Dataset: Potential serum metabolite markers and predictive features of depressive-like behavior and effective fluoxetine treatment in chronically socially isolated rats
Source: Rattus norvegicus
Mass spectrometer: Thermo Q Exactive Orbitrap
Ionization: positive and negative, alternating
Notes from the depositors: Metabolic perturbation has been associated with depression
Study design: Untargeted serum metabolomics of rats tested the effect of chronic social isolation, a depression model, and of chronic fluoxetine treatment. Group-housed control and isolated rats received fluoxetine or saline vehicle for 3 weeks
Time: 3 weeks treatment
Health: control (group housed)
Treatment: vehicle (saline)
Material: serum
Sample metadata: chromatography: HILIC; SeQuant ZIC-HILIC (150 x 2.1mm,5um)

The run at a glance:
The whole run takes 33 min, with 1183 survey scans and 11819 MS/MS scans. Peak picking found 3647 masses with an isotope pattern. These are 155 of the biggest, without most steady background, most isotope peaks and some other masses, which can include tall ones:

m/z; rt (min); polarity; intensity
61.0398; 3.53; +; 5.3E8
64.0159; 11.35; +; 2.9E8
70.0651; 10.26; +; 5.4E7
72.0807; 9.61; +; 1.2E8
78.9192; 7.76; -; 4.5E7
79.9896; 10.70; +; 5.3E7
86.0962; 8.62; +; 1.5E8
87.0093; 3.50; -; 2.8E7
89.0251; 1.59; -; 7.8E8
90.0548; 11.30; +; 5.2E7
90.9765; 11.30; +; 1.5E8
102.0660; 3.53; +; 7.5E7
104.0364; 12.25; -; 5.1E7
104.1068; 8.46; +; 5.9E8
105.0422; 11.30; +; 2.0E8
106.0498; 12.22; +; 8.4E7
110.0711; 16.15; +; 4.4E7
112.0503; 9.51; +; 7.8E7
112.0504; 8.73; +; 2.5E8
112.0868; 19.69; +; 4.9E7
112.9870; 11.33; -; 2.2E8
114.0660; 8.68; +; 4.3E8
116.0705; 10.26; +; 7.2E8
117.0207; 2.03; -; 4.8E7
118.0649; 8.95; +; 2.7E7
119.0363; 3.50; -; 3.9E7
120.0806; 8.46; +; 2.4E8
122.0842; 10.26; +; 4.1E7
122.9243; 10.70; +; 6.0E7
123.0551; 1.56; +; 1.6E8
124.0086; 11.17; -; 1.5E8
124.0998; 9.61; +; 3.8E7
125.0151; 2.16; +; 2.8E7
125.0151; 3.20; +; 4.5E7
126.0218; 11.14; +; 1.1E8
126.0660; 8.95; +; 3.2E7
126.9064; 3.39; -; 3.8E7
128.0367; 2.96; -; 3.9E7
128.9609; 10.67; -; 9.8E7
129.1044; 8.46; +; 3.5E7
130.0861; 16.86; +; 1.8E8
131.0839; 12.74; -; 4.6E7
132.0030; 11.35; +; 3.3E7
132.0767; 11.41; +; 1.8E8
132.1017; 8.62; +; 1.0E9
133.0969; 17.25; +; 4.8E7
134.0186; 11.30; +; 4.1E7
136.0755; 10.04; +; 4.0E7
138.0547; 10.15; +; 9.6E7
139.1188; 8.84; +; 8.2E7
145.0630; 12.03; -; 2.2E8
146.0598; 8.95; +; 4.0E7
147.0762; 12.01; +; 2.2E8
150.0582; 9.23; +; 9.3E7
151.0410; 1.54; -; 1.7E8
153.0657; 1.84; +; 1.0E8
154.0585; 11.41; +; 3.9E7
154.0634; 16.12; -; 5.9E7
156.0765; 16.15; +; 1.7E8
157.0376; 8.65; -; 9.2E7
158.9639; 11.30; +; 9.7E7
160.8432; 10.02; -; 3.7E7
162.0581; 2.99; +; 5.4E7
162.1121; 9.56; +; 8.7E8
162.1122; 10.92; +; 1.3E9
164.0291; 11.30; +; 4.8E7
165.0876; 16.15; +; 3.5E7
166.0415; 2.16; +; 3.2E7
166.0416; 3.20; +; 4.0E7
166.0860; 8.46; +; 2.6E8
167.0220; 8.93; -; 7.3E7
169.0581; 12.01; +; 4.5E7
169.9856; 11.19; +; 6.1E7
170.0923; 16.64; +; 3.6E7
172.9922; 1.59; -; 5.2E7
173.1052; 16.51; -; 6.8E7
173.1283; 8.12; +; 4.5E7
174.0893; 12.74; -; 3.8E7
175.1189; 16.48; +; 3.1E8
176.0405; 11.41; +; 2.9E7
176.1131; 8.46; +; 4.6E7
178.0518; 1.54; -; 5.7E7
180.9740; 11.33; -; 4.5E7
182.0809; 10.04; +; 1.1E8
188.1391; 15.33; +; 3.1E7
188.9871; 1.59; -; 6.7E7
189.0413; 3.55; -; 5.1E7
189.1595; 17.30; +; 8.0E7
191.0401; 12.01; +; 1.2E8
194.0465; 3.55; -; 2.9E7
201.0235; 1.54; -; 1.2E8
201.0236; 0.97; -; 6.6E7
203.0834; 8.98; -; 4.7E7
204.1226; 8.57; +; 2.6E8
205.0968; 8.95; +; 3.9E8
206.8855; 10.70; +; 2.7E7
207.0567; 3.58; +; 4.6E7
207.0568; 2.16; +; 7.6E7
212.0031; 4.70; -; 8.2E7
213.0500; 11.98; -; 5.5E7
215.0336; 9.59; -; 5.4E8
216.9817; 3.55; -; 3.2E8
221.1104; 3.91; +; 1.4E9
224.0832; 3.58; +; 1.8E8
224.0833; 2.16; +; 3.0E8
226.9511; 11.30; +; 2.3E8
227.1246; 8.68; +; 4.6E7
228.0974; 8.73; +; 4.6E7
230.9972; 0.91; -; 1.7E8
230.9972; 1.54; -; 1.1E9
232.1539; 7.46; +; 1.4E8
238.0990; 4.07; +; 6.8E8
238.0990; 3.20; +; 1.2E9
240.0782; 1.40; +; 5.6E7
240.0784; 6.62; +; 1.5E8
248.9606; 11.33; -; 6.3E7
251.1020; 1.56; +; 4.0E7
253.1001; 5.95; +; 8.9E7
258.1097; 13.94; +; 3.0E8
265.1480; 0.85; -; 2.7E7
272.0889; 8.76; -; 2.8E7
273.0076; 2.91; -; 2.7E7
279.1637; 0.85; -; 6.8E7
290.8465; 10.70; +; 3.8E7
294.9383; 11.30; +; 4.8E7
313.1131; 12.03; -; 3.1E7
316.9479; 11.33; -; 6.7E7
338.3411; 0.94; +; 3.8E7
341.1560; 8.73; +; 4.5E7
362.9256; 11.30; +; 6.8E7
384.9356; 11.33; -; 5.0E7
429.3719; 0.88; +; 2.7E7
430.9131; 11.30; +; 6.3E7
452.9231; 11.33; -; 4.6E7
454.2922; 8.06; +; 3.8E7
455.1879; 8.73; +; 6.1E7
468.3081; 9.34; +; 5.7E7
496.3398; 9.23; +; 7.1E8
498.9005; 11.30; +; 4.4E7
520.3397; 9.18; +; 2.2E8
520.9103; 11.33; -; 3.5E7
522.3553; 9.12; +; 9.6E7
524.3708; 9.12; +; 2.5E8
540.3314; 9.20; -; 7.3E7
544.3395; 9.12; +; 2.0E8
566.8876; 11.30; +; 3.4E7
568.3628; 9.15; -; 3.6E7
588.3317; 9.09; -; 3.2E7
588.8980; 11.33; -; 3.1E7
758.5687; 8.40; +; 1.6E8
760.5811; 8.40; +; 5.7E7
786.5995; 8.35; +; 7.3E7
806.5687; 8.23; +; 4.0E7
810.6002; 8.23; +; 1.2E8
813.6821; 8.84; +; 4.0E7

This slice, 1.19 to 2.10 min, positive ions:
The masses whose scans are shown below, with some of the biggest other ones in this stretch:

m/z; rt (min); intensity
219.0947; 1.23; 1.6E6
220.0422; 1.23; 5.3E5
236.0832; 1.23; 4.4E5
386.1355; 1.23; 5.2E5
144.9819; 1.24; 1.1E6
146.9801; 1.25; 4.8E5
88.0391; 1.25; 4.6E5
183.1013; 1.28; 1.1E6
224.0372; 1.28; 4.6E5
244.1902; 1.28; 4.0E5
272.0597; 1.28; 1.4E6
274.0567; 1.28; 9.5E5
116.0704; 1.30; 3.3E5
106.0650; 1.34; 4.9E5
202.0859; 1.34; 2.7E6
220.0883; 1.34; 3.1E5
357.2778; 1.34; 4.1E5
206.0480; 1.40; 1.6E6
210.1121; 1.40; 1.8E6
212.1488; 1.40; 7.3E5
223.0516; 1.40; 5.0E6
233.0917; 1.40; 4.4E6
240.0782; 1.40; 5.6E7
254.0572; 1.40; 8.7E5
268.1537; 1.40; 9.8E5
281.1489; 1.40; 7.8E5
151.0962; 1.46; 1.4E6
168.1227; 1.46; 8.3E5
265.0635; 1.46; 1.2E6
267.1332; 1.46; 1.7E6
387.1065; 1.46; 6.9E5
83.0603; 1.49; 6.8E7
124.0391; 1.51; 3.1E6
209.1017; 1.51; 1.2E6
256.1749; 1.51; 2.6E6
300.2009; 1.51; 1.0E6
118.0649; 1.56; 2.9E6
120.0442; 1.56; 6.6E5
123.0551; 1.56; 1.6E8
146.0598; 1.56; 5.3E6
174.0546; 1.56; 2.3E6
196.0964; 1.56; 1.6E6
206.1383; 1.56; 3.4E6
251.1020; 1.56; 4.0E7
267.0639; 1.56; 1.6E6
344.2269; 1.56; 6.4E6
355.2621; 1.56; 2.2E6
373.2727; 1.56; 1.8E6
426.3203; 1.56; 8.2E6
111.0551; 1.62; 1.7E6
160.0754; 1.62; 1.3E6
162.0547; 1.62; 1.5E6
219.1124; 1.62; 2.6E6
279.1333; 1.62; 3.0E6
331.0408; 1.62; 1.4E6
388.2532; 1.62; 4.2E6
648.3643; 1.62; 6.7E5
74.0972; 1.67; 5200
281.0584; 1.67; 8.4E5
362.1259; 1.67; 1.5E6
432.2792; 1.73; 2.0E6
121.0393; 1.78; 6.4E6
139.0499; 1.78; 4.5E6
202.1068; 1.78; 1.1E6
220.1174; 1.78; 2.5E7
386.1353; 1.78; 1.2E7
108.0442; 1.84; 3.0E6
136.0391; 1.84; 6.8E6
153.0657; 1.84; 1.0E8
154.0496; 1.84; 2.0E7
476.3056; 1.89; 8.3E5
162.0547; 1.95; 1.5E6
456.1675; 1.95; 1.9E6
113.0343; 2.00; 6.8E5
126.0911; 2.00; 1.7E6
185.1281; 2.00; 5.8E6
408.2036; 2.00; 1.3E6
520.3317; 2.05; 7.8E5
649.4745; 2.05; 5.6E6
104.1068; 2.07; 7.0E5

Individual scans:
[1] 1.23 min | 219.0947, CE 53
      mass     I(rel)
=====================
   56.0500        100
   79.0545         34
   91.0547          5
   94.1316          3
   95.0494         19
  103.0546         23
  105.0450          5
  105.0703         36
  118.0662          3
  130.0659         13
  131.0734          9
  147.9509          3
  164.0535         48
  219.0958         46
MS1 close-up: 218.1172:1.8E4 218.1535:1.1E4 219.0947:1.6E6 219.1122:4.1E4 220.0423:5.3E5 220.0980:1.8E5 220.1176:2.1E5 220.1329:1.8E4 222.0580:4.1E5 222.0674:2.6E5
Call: Ion C12H15N2S+, likely [M+H]+ of C12H14N2S; structure open. (p = 0.96).
Structure candidates for C12H14N2S [M+H]+, most likely first: C#CCNC(=S)Nc1c(C)cccc1C (in silico) 0.13; something else 0.87
Annotated peaks: 56.0500 C3H6N+; 79.0545 C6H7+; 91.0547 C7H7+; 103.0546 C8H7+; 105.0450 C6H5N2+; 105.0703 C8H9+; 130.0659 C9H8N+ loss of C3H7NS; 164.0535 C9H10NS+ loss of C3H5N; 219.0958 C12H15N2S+ (precursor)

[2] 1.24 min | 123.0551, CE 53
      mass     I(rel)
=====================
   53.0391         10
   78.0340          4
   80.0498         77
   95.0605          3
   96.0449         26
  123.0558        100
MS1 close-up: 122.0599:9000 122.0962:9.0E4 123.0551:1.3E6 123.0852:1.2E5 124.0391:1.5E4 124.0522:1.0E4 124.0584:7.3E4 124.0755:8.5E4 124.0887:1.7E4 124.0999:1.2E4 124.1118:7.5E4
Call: [M+H]+ of C6H6N2O, probably Nicotinamide, NC(=O)c1cccnc1. (p = 0.88).
Structure candidates for C6H6N2O [M+H]+, most likely first: Nicotinamide, NC(=O)c1cccnc1 0.88; something else 0.12
Annotated peaks: 53.0391 C4H5+ loss of C2H2N2O; 78.0340 C5H4N+ loss of CH3NO; 80.0498 C5H6N+ loss of HNCO; 95.0605 C5H7N2+ loss of CO; 96.0449 C5H6NO+ loss of HCN; 123.0558 C6H7N2O+ (precursor)

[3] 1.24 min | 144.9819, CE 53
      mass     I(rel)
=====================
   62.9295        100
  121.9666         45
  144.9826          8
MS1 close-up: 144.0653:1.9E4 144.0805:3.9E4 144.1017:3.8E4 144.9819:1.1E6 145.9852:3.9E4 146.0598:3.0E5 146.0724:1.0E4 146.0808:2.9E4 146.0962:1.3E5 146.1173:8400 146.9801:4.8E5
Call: Likely inorganic or metal-containing ion. This scan alone may not settle the call. (p = 0.78)

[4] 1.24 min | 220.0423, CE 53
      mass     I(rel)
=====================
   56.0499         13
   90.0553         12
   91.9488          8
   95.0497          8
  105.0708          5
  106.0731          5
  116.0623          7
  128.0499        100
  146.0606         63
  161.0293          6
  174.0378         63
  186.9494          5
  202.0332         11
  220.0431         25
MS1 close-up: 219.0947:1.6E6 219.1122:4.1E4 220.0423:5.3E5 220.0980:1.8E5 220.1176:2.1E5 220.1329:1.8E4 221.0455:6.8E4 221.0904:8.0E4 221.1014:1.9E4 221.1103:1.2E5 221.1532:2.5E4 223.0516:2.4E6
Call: [M+H]+ of C11H9NO2S; best candidate, uncertain: 2-quinolin-2-ylsulfanylacetic acid, O=C(O)CSc1ccc2ccccc2n1. (p = 0.53).
Structure candidates for C11H9NO2S [M+H]+, most likely first: 2-quinolin-2-ylsulfanylacetic acid, O=C(O)CSc1ccc2ccccc2n1 0.53; something else 0.47
Annotated peaks: 56.0499 C3H6N+; 95.0497 C6H7O+; 105.0708 C8H9+; 128.0499 C9H6N+ loss of C2H4O2S; 146.0606 C9H8NO+ loss of C2H2OS; 174.0378 C10H8NS+ loss of CH2O2; 202.0332 C11H8NOS+ loss of H2O; 220.0431 C11H10NO2S+ (precursor)

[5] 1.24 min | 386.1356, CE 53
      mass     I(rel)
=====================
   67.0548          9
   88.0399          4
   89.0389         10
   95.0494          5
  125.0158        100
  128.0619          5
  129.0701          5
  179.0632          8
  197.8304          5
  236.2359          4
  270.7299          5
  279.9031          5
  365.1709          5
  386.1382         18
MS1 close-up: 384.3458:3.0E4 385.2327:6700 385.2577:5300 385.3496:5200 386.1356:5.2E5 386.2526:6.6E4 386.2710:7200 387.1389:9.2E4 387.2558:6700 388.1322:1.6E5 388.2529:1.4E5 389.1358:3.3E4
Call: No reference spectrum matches. Ranked ion formulas (unconfirmed): C17H25NO7P+ 0.32; C18H25ClNO6+ 0.24.

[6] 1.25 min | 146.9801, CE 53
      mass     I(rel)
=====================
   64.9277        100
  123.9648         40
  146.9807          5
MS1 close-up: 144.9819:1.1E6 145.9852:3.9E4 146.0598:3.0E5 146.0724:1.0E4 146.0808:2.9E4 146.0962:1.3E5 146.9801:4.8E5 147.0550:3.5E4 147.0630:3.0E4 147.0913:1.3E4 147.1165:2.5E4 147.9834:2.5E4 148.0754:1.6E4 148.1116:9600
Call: Likely inorganic or metal-containing ion. (p = 0.80)

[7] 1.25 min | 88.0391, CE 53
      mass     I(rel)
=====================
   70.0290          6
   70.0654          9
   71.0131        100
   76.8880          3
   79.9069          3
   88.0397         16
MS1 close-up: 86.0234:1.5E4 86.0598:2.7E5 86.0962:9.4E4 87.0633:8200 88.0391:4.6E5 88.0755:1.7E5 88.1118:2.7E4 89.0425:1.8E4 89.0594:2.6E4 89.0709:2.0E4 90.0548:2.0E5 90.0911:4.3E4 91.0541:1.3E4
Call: Composition C3H6NO2+; not identified further. (p = 1.00).
Annotated peaks: 70.0290 C3H4NO+ loss of H2O; 71.0131 C3H3O2+ loss of NH3; 88.0397 C3H6NO2+ (precursor)

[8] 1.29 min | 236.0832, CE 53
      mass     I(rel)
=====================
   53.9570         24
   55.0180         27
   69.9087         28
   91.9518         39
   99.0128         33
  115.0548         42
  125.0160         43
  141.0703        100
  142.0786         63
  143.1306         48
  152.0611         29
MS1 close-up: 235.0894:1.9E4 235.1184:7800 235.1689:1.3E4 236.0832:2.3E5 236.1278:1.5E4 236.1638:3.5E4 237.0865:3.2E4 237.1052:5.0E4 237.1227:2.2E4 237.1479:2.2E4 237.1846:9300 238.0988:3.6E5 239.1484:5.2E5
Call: Composition C13H15ClNO+; not identified further. This scan alone may not settle the call. (p = 0.97).
Annotated peaks: 55.0180 C3H3O+; 115.0548 C9H7+; 125.0160 C7H6Cl+; 141.0703 C11H9+ loss of C2H6ClNO; 142.0786 C11H10+•

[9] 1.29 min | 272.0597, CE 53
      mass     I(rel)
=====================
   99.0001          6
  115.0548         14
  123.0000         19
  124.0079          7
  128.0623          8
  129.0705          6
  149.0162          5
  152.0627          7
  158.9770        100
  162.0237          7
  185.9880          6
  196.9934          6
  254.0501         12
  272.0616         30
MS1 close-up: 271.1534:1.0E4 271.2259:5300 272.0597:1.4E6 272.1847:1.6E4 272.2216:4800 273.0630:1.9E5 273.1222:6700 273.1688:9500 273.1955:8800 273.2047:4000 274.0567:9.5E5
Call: Ion C13H16Cl2NO+, likely [M+H]+ of C13H15Cl2NO; structure open. (p = 0.80). Class: Benzene and substituted derivatives.
Structure candidates for C13H15Cl2NO [M+H]+, most likely first: CNC1(c2cccc(Cl)c2Cl)CCCCC1=O (in silico) 0.09; CNC1(c2ccc(Cl)c(Cl)c2)CCCCC1=O (in silico) 0.05; something else 0.86
Annotated peaks: 99.0001 C5H4Cl+; 115.0548 C9H7+; 123.0000 C7H4Cl+; 129.0705 C10H9+; 149.0162 C9H6Cl+; 158.9770 C7H5Cl2+; 185.9880 C8H6Cl2N+ loss of C5H10O; 196.9934 C10H7Cl2+ loss of C3H9NO; 254.0501 C13H14Cl2N+ loss of H2O; 272.0616 C13H16Cl2NO+ (precursor)

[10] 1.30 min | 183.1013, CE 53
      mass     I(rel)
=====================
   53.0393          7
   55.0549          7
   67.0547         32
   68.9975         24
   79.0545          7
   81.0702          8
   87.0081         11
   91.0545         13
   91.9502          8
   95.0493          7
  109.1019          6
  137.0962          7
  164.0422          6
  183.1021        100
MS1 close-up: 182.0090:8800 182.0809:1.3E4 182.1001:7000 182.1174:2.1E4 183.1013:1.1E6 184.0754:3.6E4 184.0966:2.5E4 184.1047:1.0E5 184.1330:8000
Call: Composition C10H15O3+; not identified further. (p = 1.00).
Annotated peaks: 53.0393 C4H5+; 55.0549 C4H7+; 67.0547 C5H7+; 68.9975 C3HO2+; 79.0545 C6H7+; 81.0702 C6H9+; 87.0081 C3H3O3+ loss of C7H12; 91.0545 C7H7+ loss of C3H8O3; 95.0493 C6H7O+ loss of C4H8O2; 109.1019 C8H13+ loss of C2H2O3; 137.0962 C9H13O+ loss of CH2O2; 183.1021 C10H15O3+ (precursor)

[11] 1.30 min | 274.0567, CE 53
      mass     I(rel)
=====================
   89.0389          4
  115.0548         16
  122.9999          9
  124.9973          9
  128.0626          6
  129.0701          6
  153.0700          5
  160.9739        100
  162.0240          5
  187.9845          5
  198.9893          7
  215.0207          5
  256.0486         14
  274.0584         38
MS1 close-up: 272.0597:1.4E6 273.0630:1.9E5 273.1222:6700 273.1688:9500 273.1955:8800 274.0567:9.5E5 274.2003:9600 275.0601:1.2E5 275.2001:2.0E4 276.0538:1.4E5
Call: Ion formula probably C13H16Cl2NO+. The selected precursor is its M+2 isotope peak.

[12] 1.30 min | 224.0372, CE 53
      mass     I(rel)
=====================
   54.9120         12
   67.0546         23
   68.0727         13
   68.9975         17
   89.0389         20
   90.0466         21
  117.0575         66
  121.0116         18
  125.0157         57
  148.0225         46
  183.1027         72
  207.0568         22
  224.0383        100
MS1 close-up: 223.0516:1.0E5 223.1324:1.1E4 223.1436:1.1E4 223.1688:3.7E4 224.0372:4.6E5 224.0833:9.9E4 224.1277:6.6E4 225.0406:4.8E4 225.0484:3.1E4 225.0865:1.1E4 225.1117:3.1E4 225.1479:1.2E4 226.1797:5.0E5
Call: Ion formula probably C10H10NO3S+. (p = 0.70).
Structure candidates for C10H9NO3S [M+H]+, most likely first: 2-methylsulfonyl-1H-indole-3-carbaldehyde, CS(=O)(=O)c1[nH]c2ccccc2c1C=O 0.33; 3-methylsulfonyl-1H-quinolin-4-one, CS(=O)(=O)c1c[nH]c2ccccc2c1=O 0.23; something else 0.44
Annotated peaks: 67.0546 C5H7+; 68.9975 C3HO2+; 89.0389 C7H5+; 90.0466 C7H6+•; 117.0575 C8H7N+•; 121.0116 C7H5S+; 148.0225 C8H6NS+ loss of C2H4O3; 224.0383 C10H10NO3S+ (precursor)

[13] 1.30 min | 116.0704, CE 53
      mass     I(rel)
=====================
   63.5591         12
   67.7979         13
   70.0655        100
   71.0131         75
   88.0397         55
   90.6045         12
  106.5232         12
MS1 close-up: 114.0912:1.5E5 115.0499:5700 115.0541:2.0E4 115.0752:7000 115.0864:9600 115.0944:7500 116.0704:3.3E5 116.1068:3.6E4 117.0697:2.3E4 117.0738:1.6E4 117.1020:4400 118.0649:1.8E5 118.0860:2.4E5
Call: Ion C5H10NO2+, likely [M+H]+ of C5H9NO2; structure open. (p = 0.97).
Annotated peaks: 70.0655 C4H8N+ loss of CH2O2; 71.0131 C3H3O2+ loss of C2H7N; 88.0397 C3H6NO2+ loss of C2H4

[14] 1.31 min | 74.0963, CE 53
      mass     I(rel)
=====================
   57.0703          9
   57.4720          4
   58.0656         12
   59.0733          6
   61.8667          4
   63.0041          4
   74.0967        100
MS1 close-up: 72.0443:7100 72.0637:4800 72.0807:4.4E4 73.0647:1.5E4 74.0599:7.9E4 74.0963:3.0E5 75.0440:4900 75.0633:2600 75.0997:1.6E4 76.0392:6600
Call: Ion C4H12N+, likely [M+H]+ of C4H11N; structure open. (p = 0.85).
Structure candidates, most likely first: N-Butylamine, CCCCN as [M+H]+ 0.11; Tetramethylammonium, C[N+](C)(C)C as [M]+ 0.07; Sec-Butylamine, CCC(C)N as [M+H]+ 0.07; N,N-Dimethylethylamine, CCN(C)C as [M+H]+ 0.05; Diethylamine, CCNCC as [M+H]+ 0.05; something else 0.65
Annotated peaks: 57.0703 C4H9+ loss of NH3; 58.0656 C3H8N+ loss of CH4; 74.0967 C4H12N+ (precursor)

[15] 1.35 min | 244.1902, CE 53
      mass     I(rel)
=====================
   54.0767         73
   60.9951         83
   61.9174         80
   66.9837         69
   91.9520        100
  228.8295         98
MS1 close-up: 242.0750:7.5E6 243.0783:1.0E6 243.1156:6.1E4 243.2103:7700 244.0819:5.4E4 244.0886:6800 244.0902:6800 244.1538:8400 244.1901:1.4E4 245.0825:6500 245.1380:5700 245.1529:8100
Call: Ion formula probably C13H26NO3+. Some main peaks are unassigned, so the spectrum may be mixed. The spectrum may be mixed.

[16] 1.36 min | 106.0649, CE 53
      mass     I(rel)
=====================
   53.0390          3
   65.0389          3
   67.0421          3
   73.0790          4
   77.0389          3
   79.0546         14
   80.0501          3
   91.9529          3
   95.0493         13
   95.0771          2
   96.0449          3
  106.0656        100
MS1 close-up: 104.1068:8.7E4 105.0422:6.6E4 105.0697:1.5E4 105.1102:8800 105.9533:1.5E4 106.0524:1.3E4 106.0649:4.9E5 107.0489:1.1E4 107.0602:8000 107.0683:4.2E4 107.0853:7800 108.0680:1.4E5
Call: Composition C7H8N+; not identified further. Possibly formed in the source. (p = 0.99).
Annotated peaks: 53.0390 C4H5+ loss of C3H3N; 65.0389 C5H5+ loss of C2H3N; 77.0389 C6H5+ loss of CH3N; 79.0546 C6H7+ loss of HCN; 80.0501 C5H6N+ loss of C2H2; 106.0656 C7H8N+ (precursor)

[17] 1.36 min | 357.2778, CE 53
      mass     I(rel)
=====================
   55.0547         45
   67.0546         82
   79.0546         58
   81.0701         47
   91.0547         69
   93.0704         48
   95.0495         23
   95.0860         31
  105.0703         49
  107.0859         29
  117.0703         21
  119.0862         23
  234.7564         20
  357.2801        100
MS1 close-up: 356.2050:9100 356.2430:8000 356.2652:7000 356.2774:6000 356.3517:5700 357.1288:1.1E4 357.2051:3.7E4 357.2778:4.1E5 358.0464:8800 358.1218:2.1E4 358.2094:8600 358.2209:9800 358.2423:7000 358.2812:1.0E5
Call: Ion formula probably C24H37O2+. (p = 0.56).
Annotated peaks: 55.0547 C4H7+; 67.0546 C5H7+; 79.0546 C6H7+; 81.0701 C6H9+; 91.0547 C7H7+; 93.0704 C7H9+; 95.0495 C6H7O+; 95.0860 C7H11+; 105.0703 C8H9+; 107.0859 C8H11+; 117.0703 C9H9+; 119.0862 C9H11+; 357.2801 C24H37O2+ (precursor)

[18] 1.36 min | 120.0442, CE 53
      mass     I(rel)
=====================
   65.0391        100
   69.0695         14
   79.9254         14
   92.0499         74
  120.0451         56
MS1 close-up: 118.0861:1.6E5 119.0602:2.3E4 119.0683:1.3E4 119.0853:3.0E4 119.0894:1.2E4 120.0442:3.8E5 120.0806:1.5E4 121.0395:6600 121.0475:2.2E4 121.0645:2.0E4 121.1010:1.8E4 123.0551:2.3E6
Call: Ion C7H6NO+, likely [M+H]+ of C7H5NO; structure open. (p = 0.95).
Structure candidates for C7H5NO [M+H]+, most likely first: 2-Hydroxybenzonitrile, N#Cc1ccccc1O 0.24; Benzoxazole, c1ccc2ocnc2c1 0.10; Anthranil, c1ccc2nocc2c1 0.05; something else 0.61
Annotated peaks: 65.0391 C5H5+ loss of C2HNO; 92.0499 C6H6N+ loss of CO; 120.0451 C7H6NO+ (precursor)

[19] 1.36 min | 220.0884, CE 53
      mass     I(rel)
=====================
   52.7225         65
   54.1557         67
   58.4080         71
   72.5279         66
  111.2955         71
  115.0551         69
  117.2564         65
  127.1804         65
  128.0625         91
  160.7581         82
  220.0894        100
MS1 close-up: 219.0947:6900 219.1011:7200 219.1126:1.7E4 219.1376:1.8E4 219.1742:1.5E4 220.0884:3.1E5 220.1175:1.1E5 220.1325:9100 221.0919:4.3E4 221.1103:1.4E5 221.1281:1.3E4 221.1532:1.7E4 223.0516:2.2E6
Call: Composition C13H15ClN+; not identified further. This scan alone may not settle the call. Some main peaks are unassigned, so the spectrum may be mixed.

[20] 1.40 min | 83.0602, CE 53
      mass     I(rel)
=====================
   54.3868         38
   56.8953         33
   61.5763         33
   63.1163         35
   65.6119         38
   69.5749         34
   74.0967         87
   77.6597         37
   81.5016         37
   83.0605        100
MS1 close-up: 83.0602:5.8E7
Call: Ion formula probably C4H7N2+. This scan alone may not settle the call. Some main peaks are unassigned, so the spectrum may be mixed.

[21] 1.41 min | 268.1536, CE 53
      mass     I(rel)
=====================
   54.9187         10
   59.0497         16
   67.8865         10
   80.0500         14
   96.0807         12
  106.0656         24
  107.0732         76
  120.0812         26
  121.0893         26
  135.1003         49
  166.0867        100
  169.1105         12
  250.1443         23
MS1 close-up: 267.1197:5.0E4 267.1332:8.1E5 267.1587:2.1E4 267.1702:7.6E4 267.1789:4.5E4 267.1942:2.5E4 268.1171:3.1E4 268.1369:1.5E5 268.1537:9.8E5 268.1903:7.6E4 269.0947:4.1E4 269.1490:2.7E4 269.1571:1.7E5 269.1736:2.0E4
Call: Ion formula probably C14H22NO4+. This ion alone may not settle the call. (p = 0.79).
Annotated peaks: 59.0497 C3H7O+; 80.0500 C5H6N+; 96.0807 C6H10N+; 106.0656 C7H8N+; 107.0732 C7H9N+•; 120.0812 C8H10N+; 121.0893 C8H11N+•; 166.0867 C9H12NO2+; 250.1443 C14H20NO3+ loss of H2O

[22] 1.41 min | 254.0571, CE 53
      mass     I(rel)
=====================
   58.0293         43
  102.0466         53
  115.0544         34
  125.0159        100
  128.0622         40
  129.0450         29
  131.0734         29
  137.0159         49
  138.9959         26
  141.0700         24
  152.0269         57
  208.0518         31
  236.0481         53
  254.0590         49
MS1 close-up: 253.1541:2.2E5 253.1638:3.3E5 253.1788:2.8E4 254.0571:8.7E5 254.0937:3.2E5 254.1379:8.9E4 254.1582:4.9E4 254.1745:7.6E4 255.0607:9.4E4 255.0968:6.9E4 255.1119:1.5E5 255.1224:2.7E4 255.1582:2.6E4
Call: Ion C13H13KNO2+, likely [M+K]+ of C13H13NO2; structure open. This ion alone may not settle the call. (p = 0.89).
Annotated peaks: 58.0293 C2H4NO+; 102.0466 C8H6+•; 115.0544 C9H7+; 128.0622 C10H8+•; 131.0734 C9H9N+•; 141.0700 C11H9+; 236.0481 C13H11KNO+ loss of H2O; 254.0590 C13H13KNO2+ (precursor)

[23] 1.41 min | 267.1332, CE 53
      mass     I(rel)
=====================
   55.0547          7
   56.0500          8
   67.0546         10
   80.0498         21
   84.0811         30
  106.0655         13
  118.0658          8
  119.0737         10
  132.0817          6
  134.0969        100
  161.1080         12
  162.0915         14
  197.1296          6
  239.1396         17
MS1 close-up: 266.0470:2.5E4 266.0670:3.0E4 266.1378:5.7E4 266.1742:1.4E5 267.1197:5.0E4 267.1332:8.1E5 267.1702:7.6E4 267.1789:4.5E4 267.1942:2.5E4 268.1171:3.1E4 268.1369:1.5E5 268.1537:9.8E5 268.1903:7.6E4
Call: Ion C13H19N2O4+, likely [M+H]+ of C13H18N2O4; structure open. (p = 0.90).
Structure candidates for C13H18N2O4 [M+H]+, most likely first: CC(=O)NC(CCCCn1cccc1C=O)C(=O)O (in silico) 0.22; something else 0.78
Annotated peaks: 55.0547 C4H7+; 56.0500 C3H6N+; 67.0546 C5H7+; 80.0498 C5H6N+; 84.0811 C5H10N+; 106.0655 C7H8N+; 118.0658 C8H8N+; 132.0817 C9H10N+; 134.0969 C9H12N+; 161.1080 C10H13N2+; 162.0915 C10H12NO+; 197.1296 C10H17N2O2+ loss of C3H2O2; 239.1396 C12H19N2O3+ loss of CO

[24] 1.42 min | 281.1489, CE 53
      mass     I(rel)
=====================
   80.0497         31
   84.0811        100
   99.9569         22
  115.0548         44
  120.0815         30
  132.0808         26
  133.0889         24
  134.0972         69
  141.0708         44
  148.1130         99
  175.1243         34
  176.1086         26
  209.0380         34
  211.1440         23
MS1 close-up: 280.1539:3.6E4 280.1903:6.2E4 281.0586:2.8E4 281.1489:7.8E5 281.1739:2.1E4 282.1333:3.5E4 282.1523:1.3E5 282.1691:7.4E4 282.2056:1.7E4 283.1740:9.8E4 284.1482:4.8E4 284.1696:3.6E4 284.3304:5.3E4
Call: Ion formula probably C14H21N2O4+. (p = 0.61).
Structure candidates for C14H20N2O4 [M+H]+, most likely first: C#CC1CN2CCC1CC2CNC(=O)COCC(=O)O 0.19; something else 0.81
Annotated peaks: 80.0497 C5H6N+; 84.0811 C5H10N+; 115.0548 C9H7+; 120.0815 C8H10N+; 132.0808 C9H10N+; 133.0889 C9H11N+•; 134.0972 C9H12N+; 141.0708 C11H9+; 148.1130 C10H14N+; 175.1243 C11H15N2+; 176.1086 C11H14NO+; 211.1440 C11H19N2O2+ loss of C3H2O2

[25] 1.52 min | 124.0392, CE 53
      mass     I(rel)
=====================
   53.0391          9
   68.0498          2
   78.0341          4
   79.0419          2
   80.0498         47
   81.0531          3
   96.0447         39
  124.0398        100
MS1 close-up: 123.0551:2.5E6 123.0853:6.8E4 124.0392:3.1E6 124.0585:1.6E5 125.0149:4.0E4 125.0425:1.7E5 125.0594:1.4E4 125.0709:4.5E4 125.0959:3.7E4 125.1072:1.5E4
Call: Putatively nicotinic acid (C6H5NO2, [M+H]+): c1cncc(C(=O)O)c1 Alternative with the same formula: Isonicotinic acid (O=C(O)c1ccncc1).
Annotated peaks: 53.0391 C4H5+ loss of C2HNO2; 68.0498 C4H6N+ loss of C2O2; 78.0341 C5H4N+ loss of CH2O2; 80.0498 C5H6N+ loss of CO2; 96.0447 C5H6NO+ loss of CO; 124.0398 C6H6NO2+ (precursor)

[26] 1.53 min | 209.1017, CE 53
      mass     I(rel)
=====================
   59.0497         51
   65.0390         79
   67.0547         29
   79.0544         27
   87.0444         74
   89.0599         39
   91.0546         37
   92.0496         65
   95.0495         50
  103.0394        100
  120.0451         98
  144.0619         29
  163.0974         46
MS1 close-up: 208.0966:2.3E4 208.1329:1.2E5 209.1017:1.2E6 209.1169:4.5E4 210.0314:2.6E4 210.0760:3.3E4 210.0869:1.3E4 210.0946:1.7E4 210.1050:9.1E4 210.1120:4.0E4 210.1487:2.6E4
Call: Composition C8H17O6+; not identified further. (p = 0.98).
Annotated peaks: 59.0497 C3H7O+; 65.0390 C5H5+; 67.0547 C5H7+; 79.0544 C6H7+; 87.0444 C4H7O2+; 89.0599 C4H9O2+; 91.0546 C7H7+; 95.0495 C6H7O+; 103.0394 C4H7O3+; 163.0974 C7H15O4+ loss of CH2O2

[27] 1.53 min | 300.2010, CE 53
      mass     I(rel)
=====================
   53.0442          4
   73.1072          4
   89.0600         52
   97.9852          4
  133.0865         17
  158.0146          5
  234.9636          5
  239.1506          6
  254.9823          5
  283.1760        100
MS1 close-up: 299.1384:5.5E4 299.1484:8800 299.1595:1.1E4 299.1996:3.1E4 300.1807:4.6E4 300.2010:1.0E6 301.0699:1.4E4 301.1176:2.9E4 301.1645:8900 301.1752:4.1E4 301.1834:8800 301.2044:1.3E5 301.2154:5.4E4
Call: [M+NH4]+ of C12H26O7: Hexaethylene glycol, OCCOCCOCCOCCOCCOCCO, or an isomer much like it. (p = 0.90).
Structure candidates for C12H26O7 [M+NH4]+, most likely first: Hexaethylene glycol, OCCOCCOCCOCCOCCOCCO 0.45; something else 0.55
Annotated peaks: 89.0600 C4H9O2+; 133.0865 C6H13O3+; 239.1506 C10H23O6+ loss of C2H7NO; 283.1760 C12H27O7+ loss of NH3

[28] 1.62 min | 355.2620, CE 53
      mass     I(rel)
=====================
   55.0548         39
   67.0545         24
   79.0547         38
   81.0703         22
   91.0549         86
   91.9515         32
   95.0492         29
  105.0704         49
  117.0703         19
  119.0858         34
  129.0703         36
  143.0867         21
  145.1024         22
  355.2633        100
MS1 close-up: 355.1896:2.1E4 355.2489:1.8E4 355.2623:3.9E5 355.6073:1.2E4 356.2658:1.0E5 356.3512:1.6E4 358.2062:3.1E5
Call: Composition C24H35O2+; not identified further. This scan alone may not settle the call. (p = 0.97).
Annotated peaks: 55.0548 C4H7+; 67.0545 C5H7+; 79.0547 C6H7+; 81.0703 C6H9+; 91.0549 C7H7+; 95.0492 C6H7O+; 105.0704 C8H9+; 117.0703 C9H9+; 119.0858 C9H11+; 129.0703 C10H9+; 143.0867 C11H11+; 145.1024 C11H13+; 355.2633 C24H35O2+ (precursor)

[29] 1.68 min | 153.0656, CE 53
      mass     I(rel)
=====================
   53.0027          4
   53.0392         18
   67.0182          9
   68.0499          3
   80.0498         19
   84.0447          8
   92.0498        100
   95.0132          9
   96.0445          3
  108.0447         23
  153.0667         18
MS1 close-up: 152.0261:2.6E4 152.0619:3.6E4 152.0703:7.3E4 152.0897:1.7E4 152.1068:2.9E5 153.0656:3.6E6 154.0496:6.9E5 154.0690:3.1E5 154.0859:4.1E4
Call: C7H8N2O2, [M+H]+, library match (level 2). SMILES Cn1ccc(=O)c(C(=N)O)c1.
Annotated peaks: 53.0027 C3HO+; 53.0392 C4H5+; 67.0182 C4H3O+ loss of C3H6N2O; 68.0499 C4H6N+ loss of C3H3NO2; 80.0498 C5H6N+ loss of C2H3NO2; 84.0447 C4H6NO+ loss of C3H3NO; 92.0498 C6H6N+ loss of CH3NO2; 95.0132 C5H3O2+ loss of C2H6N2; 108.0447 C6H6NO+ loss of CH3NO; 153.0667 C7H9N2O2+ (precursor)

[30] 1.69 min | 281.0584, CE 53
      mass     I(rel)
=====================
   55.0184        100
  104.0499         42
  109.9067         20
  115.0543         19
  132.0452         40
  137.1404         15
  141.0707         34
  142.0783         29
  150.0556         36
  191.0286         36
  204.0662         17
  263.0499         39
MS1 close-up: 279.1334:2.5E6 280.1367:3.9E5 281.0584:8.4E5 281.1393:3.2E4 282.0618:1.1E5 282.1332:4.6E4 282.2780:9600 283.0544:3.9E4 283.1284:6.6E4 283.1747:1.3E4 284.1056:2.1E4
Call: Ion C12H13N2O4S+; neutral C12H12N2O4S, RDBE 8; structure open.
Annotated peaks: 55.0184 C3H3O+; 104.0499 C7H6N+; 115.0543 C9H7+; 132.0452 C8H6NO+; 141.0707 C11H9+; 142.0783 C11H10+•; 150.0556 C8H8NO2+; 191.0286 C9H7N2OS+ loss of C3H6O3; 204.0662 C11H10NO3+ loss of CH3NOS; 263.0499 C12H11N2O3S+ loss of H2O

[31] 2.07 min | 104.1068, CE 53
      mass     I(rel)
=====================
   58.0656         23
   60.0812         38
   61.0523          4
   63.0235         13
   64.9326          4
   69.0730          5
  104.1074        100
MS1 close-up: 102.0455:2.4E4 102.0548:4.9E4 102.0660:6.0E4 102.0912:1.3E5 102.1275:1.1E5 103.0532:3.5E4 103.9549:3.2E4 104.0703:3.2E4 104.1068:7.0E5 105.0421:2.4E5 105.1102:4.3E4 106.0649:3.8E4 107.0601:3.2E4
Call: Composition C5H14NO+; not identified further. (p = 0.99). Class: Organonitrogen compounds.
Annotated peaks: 58.0656 C3H8N+ loss of C2H6O; 60.0812 C3H10N+ loss of C2H4O; 104.1074 C5H14NO+ (precursor)

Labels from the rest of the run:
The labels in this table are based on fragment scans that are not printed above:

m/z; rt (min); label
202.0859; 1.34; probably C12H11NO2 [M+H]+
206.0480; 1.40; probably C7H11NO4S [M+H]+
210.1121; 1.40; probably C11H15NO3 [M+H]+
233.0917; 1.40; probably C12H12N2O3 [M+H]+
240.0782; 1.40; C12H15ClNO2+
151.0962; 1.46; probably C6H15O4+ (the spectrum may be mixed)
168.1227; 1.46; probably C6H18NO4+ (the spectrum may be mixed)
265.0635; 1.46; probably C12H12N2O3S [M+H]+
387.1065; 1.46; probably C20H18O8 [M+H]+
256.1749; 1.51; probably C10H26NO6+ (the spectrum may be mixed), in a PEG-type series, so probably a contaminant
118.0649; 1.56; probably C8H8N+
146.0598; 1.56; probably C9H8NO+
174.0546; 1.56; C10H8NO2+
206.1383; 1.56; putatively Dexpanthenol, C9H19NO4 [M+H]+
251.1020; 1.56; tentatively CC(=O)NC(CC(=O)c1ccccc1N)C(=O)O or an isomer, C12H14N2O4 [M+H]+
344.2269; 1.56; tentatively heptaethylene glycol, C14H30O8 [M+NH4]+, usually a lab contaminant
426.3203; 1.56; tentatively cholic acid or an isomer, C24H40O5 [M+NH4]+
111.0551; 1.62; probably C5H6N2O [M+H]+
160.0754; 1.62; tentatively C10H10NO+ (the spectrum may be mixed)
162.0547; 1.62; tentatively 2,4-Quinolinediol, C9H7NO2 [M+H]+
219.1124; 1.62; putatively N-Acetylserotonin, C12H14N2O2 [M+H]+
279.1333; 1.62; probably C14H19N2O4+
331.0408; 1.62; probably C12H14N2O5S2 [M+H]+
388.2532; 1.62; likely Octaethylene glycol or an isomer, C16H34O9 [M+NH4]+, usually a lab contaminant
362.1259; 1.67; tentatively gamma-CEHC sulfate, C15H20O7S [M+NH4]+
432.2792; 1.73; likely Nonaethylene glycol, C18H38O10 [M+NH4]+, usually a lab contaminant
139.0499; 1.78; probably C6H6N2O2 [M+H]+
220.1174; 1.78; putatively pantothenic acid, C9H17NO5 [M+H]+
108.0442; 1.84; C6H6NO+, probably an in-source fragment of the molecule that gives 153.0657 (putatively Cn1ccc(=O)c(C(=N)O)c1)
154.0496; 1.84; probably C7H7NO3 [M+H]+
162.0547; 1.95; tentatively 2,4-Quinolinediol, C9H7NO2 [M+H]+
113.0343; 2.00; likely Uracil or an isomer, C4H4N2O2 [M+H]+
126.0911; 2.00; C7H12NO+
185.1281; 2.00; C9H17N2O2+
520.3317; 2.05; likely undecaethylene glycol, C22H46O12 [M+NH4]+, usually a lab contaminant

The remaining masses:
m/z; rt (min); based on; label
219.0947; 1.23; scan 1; probably C12H14N2S [M+H]+
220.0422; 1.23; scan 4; tentatively 2-quinolin-2-ylsulfanylacetic acid, C11H9NO2S [M+H]+
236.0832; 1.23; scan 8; probably C13H15ClNO+
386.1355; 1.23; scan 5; unassigned
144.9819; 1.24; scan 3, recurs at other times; probably an inorganic or metal-containing ion (perhaps background, or a peak's tail)
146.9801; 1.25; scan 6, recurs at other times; probably an inorganic or metal-containing ion (perhaps background, or a peak's tail)
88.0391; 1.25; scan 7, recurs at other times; C3H6NO2+ (perhaps background, or a peak's tail)
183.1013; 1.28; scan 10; C10H15O3+
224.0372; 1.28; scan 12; tentatively C10H10NO3S+
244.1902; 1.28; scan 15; tentatively C13H26NO3+ (the spectrum may be mixed)
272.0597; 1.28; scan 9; probably C13H15Cl2NO [M+H]+
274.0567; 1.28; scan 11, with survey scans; probably an isotope peak of 272.0597
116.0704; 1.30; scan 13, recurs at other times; probably C5H9NO2 [M+H]+ (perhaps background, or a peak's tail)
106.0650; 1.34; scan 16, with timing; C7H8N+, probably an in-source fragment of the molecule that gives 268.1537 (tentatively C14H22NO4+)
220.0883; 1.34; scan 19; probably C13H15ClN+ (the spectrum may be mixed)
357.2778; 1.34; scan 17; tentatively C24H37O2+
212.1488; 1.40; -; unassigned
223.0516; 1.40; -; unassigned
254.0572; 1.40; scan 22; probably C13H13NO2 [M+K]+
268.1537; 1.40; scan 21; tentatively C14H22NO4+
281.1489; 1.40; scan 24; tentatively C14H21N2O4+
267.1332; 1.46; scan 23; probably C13H18N2O4 [M+H]+
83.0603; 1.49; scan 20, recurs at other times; tentatively C4H7N2+ (the spectrum may be mixed) (perhaps background, or a peak's tail)
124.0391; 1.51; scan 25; putatively nicotinic acid or an isomer, C6H5NO2 [M+H]+
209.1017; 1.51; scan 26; C8H17O6+
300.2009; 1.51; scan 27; Hexaethylene glycol or an isomer, C12H26O7 [M+NH4]+, usually a lab contaminant
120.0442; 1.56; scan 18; probably C7H5NO [M+H]+
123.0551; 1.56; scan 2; likely Nicotinamide, C6H6N2O [M+H]+
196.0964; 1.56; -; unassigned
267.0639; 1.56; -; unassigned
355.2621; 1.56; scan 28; probably C24H35O2+
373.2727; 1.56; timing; probably [M+H-2H2O]+ of the molecule that gives 426.3203 (tentatively cholic acid or an isomer)
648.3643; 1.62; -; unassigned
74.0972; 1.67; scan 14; probably C4H11N [M+H]+
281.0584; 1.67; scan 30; C12H13N2O4S+
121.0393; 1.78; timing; probably [M+H-H2O]+ of the molecule that gives 139.0499 (C6H6N2O2)
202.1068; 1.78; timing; probably [M+H-H2O]+ of the molecule that gives 220.1174 (putatively pantothenic acid)
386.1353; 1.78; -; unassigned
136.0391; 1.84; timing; probably [M+H-H2O]+ of the molecule that gives 154.0496 (C7H7NO3)
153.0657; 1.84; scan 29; putatively Cn1ccc(=O)c(C(=N)O)c1, C7H8N2O2 [M+H]+
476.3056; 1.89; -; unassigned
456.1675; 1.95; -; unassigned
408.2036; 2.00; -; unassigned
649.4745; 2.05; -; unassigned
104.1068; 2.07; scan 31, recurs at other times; C5H14NO+ (perhaps background, or a peak's tail)

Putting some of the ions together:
- At 1.56 min, 2 masses probably come from one molecule, tentatively cholic acid or an isomer (C24H40O5): 426.3203 [M+NH4]+ and 373.2727 [M+H-2H2O]+.
- At 1.78 min, 2 masses probably come from one molecule, putatively pantothenic acid (C9H17NO5): 220.1174 [M+H]+ and 202.1068 [M+H-H2O]+.
- At 1.78 min, 2 masses probably come from one molecule, C6H6N2O2: 139.0499 [M+H]+ and 121.0393 [M+H-H2O]+.
- At 1.84 min, 2 masses probably come from one molecule, putatively Cn1ccc(=O)c(C(=N)O)c1 (C7H8N2O2): 153.0657 [M+H]+ and 108.0442 fragment.
- At 1.84 min, 2 masses probably come from one molecule, C7H7NO3: 154.0496 [M+H]+ and 136.0391 [M+H-H2O]+.